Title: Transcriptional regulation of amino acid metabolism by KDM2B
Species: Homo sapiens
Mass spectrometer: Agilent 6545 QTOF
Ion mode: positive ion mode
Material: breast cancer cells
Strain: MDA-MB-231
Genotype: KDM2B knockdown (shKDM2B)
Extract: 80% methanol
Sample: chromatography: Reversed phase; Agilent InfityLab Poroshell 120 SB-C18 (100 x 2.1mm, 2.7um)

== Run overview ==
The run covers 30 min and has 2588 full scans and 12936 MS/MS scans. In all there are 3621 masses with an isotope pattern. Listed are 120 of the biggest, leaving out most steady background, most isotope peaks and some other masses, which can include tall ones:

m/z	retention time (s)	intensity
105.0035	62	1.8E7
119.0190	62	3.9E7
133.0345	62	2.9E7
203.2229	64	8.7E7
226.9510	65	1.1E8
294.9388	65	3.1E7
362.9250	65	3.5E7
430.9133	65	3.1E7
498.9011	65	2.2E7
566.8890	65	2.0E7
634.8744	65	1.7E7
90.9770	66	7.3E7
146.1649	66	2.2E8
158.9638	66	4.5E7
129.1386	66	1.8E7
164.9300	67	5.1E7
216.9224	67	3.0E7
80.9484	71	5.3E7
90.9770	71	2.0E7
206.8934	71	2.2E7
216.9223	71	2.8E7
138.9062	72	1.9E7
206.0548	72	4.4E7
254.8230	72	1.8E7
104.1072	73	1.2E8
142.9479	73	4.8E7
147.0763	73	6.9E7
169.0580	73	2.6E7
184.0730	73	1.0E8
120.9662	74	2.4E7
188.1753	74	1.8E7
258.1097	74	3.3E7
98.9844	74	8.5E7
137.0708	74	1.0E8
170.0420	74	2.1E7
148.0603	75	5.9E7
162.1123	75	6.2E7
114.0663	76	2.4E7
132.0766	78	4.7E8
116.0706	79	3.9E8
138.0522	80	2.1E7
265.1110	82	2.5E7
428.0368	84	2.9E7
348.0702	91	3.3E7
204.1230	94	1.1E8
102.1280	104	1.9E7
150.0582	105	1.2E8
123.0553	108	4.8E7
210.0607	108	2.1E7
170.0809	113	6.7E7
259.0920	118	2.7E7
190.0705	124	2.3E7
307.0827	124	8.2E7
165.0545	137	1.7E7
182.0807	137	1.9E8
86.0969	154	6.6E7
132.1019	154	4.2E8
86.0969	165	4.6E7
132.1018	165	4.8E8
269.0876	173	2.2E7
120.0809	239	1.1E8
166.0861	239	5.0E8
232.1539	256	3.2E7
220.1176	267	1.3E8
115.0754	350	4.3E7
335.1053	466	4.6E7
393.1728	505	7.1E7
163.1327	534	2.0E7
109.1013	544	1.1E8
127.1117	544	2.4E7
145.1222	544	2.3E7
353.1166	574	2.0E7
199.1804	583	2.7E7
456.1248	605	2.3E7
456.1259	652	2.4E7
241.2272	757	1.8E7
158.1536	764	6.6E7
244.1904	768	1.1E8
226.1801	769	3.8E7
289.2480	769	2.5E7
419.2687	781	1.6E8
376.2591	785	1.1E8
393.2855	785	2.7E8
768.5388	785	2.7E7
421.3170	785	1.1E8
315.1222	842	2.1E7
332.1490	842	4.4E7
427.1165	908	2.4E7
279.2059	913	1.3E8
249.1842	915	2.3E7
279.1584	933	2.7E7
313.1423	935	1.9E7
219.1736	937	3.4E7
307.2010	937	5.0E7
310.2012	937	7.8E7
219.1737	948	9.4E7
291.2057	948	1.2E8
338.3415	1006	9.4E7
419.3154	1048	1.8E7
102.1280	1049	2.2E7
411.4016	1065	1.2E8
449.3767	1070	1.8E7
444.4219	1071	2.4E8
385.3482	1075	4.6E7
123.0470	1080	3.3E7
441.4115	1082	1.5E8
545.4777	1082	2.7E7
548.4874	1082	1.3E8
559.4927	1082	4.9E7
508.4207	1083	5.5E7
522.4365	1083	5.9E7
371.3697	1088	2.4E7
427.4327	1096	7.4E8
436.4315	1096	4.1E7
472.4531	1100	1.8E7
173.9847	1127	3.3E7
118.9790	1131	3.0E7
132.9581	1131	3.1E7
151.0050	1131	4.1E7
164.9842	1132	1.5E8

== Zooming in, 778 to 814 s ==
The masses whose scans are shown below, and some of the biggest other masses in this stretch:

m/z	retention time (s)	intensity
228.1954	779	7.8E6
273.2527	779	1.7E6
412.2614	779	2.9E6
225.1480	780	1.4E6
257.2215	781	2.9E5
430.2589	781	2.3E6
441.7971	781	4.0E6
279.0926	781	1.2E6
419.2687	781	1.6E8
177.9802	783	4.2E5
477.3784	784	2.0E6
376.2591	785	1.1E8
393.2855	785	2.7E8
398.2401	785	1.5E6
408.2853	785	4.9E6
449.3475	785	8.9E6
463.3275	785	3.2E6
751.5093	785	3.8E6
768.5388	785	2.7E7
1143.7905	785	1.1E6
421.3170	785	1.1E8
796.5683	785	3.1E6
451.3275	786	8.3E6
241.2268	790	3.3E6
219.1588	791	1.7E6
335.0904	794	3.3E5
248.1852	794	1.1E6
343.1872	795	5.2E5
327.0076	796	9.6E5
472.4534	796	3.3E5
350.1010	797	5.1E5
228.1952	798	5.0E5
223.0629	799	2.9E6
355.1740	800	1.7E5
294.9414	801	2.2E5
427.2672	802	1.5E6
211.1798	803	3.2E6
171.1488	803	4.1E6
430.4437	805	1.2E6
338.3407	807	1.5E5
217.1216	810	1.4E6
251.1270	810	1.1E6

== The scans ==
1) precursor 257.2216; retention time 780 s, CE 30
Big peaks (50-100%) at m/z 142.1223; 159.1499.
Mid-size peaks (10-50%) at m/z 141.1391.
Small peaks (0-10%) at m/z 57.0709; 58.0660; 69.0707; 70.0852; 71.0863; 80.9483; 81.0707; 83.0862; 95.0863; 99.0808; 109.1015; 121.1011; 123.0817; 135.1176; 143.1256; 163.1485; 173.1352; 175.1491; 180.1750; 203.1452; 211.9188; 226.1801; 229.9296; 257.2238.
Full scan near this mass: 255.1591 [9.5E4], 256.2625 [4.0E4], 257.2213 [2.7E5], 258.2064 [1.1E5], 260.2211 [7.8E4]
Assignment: Likely formula C14H28N2O2 ([M+H]+, ion C14H29N2O2+).
Peaks:
  95.0863 = C7H11+
  141.1391 = C8H17N2+
  142.1223 = C8H16NO+
  159.1499 = C8H19N2O+
  163.1485 = C12H19+
  226.1801 = C13H24NO2+
  257.2238 = C14H29N2O2+ precursor
Chance of each structure for C14H28N2O2 [M+H]+:
  0.36 N-[2-(hexanoylamino)ethyl]hexanamide, CCCCCC(=O)NCCNC(=O)CCCCC
  0.06 2-ethyl-N-[2-(2-ethylbutanoylamino)ethyl]butanamide, CCC(CC)C(=O)NCCNC(=O)C(CC)CC
  0.58 not listed

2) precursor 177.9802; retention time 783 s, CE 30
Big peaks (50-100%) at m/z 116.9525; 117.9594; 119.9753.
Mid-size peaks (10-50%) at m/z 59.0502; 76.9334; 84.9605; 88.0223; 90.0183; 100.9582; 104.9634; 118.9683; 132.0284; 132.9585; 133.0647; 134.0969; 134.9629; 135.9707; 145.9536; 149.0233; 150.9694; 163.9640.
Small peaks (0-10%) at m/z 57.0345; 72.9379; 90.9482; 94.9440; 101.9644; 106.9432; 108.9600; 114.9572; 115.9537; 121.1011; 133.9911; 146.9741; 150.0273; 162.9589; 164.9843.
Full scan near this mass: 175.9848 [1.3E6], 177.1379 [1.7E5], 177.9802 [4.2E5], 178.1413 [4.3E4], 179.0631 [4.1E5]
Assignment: Likely inorganic or metal-containing ion.

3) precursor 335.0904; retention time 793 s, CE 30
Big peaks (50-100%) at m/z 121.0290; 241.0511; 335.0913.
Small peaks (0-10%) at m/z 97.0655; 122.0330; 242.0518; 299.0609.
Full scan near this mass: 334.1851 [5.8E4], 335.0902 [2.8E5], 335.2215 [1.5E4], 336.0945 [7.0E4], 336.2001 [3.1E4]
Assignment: Best ion formula, uncertain: C20H15O5+.
Peaks:
  121.0290 = C7H5O2+
  241.0511 = C14H9O4+
  335.0913 = C20H15O5+ precursor

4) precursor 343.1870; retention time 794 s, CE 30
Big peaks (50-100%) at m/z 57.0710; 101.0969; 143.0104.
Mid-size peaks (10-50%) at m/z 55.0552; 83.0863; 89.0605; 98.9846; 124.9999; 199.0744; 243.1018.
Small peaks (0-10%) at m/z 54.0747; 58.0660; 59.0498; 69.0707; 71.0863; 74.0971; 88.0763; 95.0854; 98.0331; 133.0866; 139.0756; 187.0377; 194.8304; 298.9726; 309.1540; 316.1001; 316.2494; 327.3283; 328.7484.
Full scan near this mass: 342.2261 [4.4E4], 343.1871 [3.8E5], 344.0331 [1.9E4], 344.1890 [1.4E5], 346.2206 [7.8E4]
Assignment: Likely formula C14H31O7P ([M+H]+, ion C14H32O7P+). Likely class: Organic phosphoric acids and derivatives.
Peaks:
  55.0552 = C4H7+
  57.0710 = C4H9+
  59.0498 = C3H7O+
  69.0707 = C5H9+
  71.0863 = C5H11+
  83.0863 = C6H11+
  89.0605 = C4H9O2+
  95.0854 = C7H11+
  98.9846 = H4O4P+
  101.0969 = C6H13O+
  124.9999 = C2H6O4P+
  133.0866 = C6H13O3+
  139.0756 = C8H11O2+
  143.0104 = C2H8O5P+
  187.0377 = C4H12O6P+
  199.0744 = C6H16O5P+

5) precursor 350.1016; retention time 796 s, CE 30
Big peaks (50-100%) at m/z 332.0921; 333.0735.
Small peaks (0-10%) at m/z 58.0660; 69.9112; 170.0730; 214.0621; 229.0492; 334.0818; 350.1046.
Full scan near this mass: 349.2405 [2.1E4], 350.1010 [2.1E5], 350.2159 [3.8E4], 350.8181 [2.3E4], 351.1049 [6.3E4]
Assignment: Likely formula C20H15NO5 ([M+H]+, ion C20H16NO5+). Likely class: Benzene and substituted derivatives.
Peaks:
  332.0921 = C20H14NO4+
  350.1046 = C20H16NO5+ precursor
Chance of each structure for C20H15NO5 [M+H]+:
  0.15 NC(=O)c1ccc(Oc2ccc(Oc3ccc(C(=O)O)cc3)cc2)cc1 (in silico)
  0.85 not listed

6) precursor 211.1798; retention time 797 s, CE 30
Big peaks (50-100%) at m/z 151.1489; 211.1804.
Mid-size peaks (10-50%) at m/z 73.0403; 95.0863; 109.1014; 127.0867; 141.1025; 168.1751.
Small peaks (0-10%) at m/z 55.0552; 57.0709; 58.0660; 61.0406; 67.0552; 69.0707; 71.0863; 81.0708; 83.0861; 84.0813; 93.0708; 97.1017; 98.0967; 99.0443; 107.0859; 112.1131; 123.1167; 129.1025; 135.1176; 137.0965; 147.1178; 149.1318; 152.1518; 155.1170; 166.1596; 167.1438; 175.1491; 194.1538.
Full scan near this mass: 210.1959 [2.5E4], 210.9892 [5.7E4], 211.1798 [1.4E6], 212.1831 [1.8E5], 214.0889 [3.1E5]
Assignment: The ion is C12H23N2O+.
Peaks:
  57.0709 = C4H9+
  69.0707 = C5H9+
  71.0863 = C5H11+
  73.0403 = C2H5N2O+
  81.0708 = C6H9+
  83.0861 = C6H11+
  95.0863 = C7H11+
  109.1014 = C8H13+
  123.1167 = C9H15+
  127.0867 = C6H11N2O+
  135.1176 = C10H15+
  141.1025 = C7H13N2O+
  151.1489 = C11H19+
  166.1596 = C11H20N+
  168.1751 = C11H22N+
  211.1804 = C12H23N2O+ precursor

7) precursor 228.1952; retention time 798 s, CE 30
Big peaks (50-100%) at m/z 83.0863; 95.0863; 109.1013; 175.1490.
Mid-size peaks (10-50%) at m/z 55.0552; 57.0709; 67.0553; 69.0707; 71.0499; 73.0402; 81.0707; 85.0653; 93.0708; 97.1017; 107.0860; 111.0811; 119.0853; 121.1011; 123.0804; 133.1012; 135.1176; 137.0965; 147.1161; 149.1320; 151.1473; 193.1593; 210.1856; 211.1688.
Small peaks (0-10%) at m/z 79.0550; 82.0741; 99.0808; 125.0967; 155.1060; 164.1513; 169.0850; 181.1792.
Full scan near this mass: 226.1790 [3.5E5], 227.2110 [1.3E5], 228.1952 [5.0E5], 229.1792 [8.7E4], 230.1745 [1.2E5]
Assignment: The ion is C13H26NO2+. Likely class: Fatty Acyls.
Peaks:
  55.0552 = C4H7+
  57.0709 = C4H9+
  67.0553 = C5H7+
  69.0707 = C5H9+
  71.0499 = C4H7O+
  79.0550 = C6H7+
  81.0707 = C6H9+
  83.0863 = C6H11+
  85.0653 = C5H9O+
  93.0708 = C7H9+
  95.0863 = C7H11+
  97.1017 = C7H13+
  99.0808 = C6H11O+
  107.0860 = C8H11+
  109.1013 = C8H13+
  111.0811 = C7H11O+
  119.0853 = C9H11+
  121.1011 = C9H13+
  123.0804 = C8H11O+
  125.0967 = C8H13O+
  133.1012 = C10H13+
  135.1176 = C10H15+
  149.1320 = C11H17+
  175.1490 = C13H19+
  193.1593 = C13H21O+
  210.1856 = C13H24NO+

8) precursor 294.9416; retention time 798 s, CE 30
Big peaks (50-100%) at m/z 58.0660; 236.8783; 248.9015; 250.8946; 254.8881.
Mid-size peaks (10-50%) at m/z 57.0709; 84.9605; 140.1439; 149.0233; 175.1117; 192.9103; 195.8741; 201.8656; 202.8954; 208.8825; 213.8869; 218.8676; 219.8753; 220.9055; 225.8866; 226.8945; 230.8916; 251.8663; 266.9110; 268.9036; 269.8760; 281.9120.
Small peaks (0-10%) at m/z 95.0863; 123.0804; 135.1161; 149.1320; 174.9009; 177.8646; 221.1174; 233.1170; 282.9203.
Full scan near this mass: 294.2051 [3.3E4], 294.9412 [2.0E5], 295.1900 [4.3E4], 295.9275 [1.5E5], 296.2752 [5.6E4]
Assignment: Likely salt cluster ion.

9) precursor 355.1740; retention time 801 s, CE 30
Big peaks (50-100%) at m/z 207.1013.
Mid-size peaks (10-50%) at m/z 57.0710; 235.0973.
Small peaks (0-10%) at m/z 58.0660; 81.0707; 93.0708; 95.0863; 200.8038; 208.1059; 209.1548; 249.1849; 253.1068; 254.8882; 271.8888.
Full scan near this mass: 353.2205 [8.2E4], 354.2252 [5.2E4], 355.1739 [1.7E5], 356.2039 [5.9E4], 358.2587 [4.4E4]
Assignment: Likely formula C18H26O7 ([M+H]+, ion C18H27O7+).

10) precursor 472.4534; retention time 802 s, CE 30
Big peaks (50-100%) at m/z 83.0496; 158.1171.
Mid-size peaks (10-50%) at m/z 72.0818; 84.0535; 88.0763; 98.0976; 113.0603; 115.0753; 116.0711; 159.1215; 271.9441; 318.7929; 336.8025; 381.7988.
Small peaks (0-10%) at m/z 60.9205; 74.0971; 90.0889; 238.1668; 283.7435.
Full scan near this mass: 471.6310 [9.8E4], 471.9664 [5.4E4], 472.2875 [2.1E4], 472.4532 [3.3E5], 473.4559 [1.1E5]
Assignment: Fragments with one fitting formula: 116.0711 C5H10NO2+, 113.0603 C6H9O2+, 88.0763 C4H10NO+, 83.0496 C5H7O+, 74.0971 C4H12N+. Formula: undetermined. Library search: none.

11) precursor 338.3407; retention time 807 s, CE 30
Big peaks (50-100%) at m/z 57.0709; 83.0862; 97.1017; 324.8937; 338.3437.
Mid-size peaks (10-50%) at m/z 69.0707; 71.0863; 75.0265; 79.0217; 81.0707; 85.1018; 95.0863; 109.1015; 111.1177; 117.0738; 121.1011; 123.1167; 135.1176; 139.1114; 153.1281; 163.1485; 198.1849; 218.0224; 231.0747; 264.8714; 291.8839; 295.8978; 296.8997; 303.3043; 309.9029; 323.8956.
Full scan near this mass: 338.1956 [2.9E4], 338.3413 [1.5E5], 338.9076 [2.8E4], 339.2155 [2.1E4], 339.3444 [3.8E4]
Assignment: The ion is C22H44NO+.
Peaks:
  57.0709 = C4H9+
  69.0707 = C5H9+
  71.0863 = C5H11+
  81.0707 = C6H9+
  83.0862 = C6H11+
  85.1018 = C6H13+
  95.0863 = C7H11+
  97.1017 = C7H13+
  109.1015 = C8H13+
  111.1177 = C8H15+
  121.1011 = C9H13+
  123.1167 = C9H15+
  135.1176 = C10H15+
  139.1114 = C9H15O+
  153.1281 = C10H17O+
  163.1485 = C12H19+
  338.3437 = C22H44NO+ precursor

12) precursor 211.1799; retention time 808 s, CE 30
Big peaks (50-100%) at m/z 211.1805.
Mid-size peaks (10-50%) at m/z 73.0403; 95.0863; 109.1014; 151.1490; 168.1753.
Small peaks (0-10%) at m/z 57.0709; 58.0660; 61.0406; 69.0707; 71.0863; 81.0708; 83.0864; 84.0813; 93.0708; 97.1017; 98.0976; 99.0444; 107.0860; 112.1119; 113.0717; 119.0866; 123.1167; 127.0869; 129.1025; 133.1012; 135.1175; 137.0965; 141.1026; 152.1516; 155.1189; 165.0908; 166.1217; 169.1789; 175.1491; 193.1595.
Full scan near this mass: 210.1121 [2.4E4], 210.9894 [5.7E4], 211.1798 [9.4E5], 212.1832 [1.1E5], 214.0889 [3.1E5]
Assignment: Likely formula C12H22N2O ([M+H]+, ion C12H23N2O+).
Peaks:
  57.0709 = C4H9+
  58.0660 = C3H8N+
  69.0707 = C5H9+
  71.0863 = C5H11+
  73.0403 = C2H5N2O+
  81.0708 = C6H9+
  83.0864 = C6H11+
  84.0813 = C5H10N+
  93.0708 = C7H9+
  95.0863 = C7H11+
  97.1017 = C7H13+
  98.0976 = C6H12N+
  107.0860 = C8H11+
  109.1014 = C8H13+
  112.1119 = C7H14N+
  113.0717 = C5H9N2O+
  119.0866 = C9H11+
  123.1167 = C9H15+
  127.0869 = C6H11N2O+
  129.1025 = C6H13N2O+
  133.1012 = C10H13+
  135.1175 = C10H15+
  141.1026 = C7H13N2O+
  151.1490 = C11H19+
  155.1189 = C8H15N2O+
  168.1753 = C11H22N+
  211.1805 = C12H23N2O+ precursor

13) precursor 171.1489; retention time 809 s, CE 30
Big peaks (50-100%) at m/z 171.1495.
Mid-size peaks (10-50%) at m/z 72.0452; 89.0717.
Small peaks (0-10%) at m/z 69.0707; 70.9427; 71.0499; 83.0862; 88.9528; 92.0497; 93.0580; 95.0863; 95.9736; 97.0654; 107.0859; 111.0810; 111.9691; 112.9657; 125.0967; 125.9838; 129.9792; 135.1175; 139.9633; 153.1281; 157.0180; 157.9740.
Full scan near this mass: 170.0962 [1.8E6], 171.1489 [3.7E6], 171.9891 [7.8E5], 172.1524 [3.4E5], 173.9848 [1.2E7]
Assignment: Likely formula C9H18N2O ([M+H]+, ion C9H19N2O+).
Peaks:
  69.0707 = C5H9+
  72.0452 = C3H6NO+
  83.0862 = C6H11+
  89.0717 = C3H9N2O+
  111.0810 = C7H11O+
  171.1495 = C9H19N2O+ precursor
Chance of each structure for C9H18N2O [M+H]+:
  0.34 3-Cyclohexyl-1,1-dimethylurea, CN(C)C(=O)NC1CCCCC1
  0.66 not listed

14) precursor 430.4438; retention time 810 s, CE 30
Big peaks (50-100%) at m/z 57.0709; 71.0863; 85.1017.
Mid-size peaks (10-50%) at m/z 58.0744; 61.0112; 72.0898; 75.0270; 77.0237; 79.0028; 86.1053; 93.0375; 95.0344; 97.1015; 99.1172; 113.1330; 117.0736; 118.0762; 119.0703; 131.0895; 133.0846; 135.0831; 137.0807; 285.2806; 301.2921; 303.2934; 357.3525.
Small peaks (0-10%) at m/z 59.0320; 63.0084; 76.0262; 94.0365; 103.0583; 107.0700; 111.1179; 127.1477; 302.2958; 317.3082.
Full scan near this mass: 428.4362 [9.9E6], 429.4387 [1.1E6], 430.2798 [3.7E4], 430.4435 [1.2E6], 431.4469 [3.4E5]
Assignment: Fragments with one fitting formula: 119.0703 C5H11O3+, 113.1330 C8H17+, 111.1179 C8H15+, 107.0700 C4H11O3+, 99.1172 C7H15+, 97.1015 C7H13+, 85.1017 C6H13+, 77.0237 C2H5O3+, 71.0863 C5H11+. Formula: undetermined. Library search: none.

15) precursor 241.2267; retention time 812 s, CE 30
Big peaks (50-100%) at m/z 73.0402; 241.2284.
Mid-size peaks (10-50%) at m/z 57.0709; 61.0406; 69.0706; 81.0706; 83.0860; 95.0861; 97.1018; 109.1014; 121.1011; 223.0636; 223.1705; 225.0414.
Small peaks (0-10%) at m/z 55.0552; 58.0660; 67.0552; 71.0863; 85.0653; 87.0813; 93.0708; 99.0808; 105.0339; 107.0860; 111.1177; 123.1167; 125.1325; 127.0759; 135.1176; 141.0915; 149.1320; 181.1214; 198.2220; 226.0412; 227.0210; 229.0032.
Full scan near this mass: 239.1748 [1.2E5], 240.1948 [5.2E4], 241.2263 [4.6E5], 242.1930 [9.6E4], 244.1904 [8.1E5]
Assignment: Best ion formula, uncertain: C14H29N2O+.
Peaks:
  55.0552 = C4H7+
  57.0709 = C4H9+
  58.0660 = C3H8N+
  67.0552 = C5H7+
  69.0706 = C5H9+
  71.0863 = C5H11+
  73.0402 = C2H5N2O+
  81.0706 = C6H9+
  83.0860 = C6H11+
  85.0653 = C5H9O+
  87.0813 = C5H11O+
  93.0708 = C7H9+
  95.0861 = C7H11+
  97.1018 = C7H13+
  99.0808 = C6H11O+
  107.0860 = C8H11+
  109.1014 = C8H13+
  111.1177 = C8H15+
  121.1011 = C9H13+
  123.1167 = C9H15+
  125.1325 = C9H17+
  198.2220 = C13H28N+
  241.2284 = C14H29N2O+ precursor

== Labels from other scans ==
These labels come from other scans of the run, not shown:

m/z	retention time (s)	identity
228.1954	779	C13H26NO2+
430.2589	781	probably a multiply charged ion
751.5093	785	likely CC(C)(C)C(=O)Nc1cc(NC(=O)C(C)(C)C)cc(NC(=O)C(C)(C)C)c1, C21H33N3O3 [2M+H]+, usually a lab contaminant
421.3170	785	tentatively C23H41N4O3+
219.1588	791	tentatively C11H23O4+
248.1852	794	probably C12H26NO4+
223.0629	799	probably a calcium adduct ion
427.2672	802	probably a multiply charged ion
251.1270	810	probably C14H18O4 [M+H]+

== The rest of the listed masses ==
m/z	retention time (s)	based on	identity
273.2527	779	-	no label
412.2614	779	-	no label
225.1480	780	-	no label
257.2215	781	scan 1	probably C14H28N2O2 [M+H]+
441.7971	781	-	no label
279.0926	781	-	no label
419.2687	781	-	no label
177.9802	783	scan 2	probably an inorganic or metal-containing ion
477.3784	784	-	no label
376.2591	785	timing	probably [M+H]+ of the molecule that gives 751.5093 (C21H33N3O3), usually a lab contaminant
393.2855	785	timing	probably [M+NH4]+ of the molecule that gives 751.5093 (C21H33N3O3), usually a lab contaminant
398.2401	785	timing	probably [M+Na]+ of the molecule that gives 751.5093 (C21H33N3O3), usually a lab contaminant
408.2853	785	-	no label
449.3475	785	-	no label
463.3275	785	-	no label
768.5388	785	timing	probably [2M+NH4]+ of the molecule that gives 751.5093 (C21H33N3O3), usually a lab contaminant
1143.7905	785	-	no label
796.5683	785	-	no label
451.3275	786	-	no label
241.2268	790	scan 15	tentatively C14H29N2O+
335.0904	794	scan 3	tentatively C20H15O5+
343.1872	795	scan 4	probably C14H31O7P [M+H]+
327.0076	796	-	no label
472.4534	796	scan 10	no label
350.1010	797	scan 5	probably C20H15NO5 [M+H]+
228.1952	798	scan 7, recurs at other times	C13H26NO2+ (perhaps background, or a peak's tail)
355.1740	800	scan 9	probably C18H26O7 [M+H]+
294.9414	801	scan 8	probably a salt cluster ion
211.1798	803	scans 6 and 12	probably C12H22N2O [M+H]+
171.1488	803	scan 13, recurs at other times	probably C9H18N2O [M+H]+ (perhaps background, or a peak's tail)
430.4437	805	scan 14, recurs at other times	no label (perhaps background, or a peak's tail)
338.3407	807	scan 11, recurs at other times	C22H44NO+ (perhaps background, or a peak's tail)
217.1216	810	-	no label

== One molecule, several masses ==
- At 785 s, 5 masses probably come from one molecule, likely CC(C)(C)C(=O)Nc1cc(NC(=O)C(C)(C)C)cc(NC(=O)C(C)(C)C)c1 (C21H33N3O3), usually a lab contaminant: 751.5093 [2M+H]+, 376.2591 [M+H]+, 398.2401 [M+Na]+, 393.2855 [M+NH4]+ and 768.5388 [2M+NH4]+.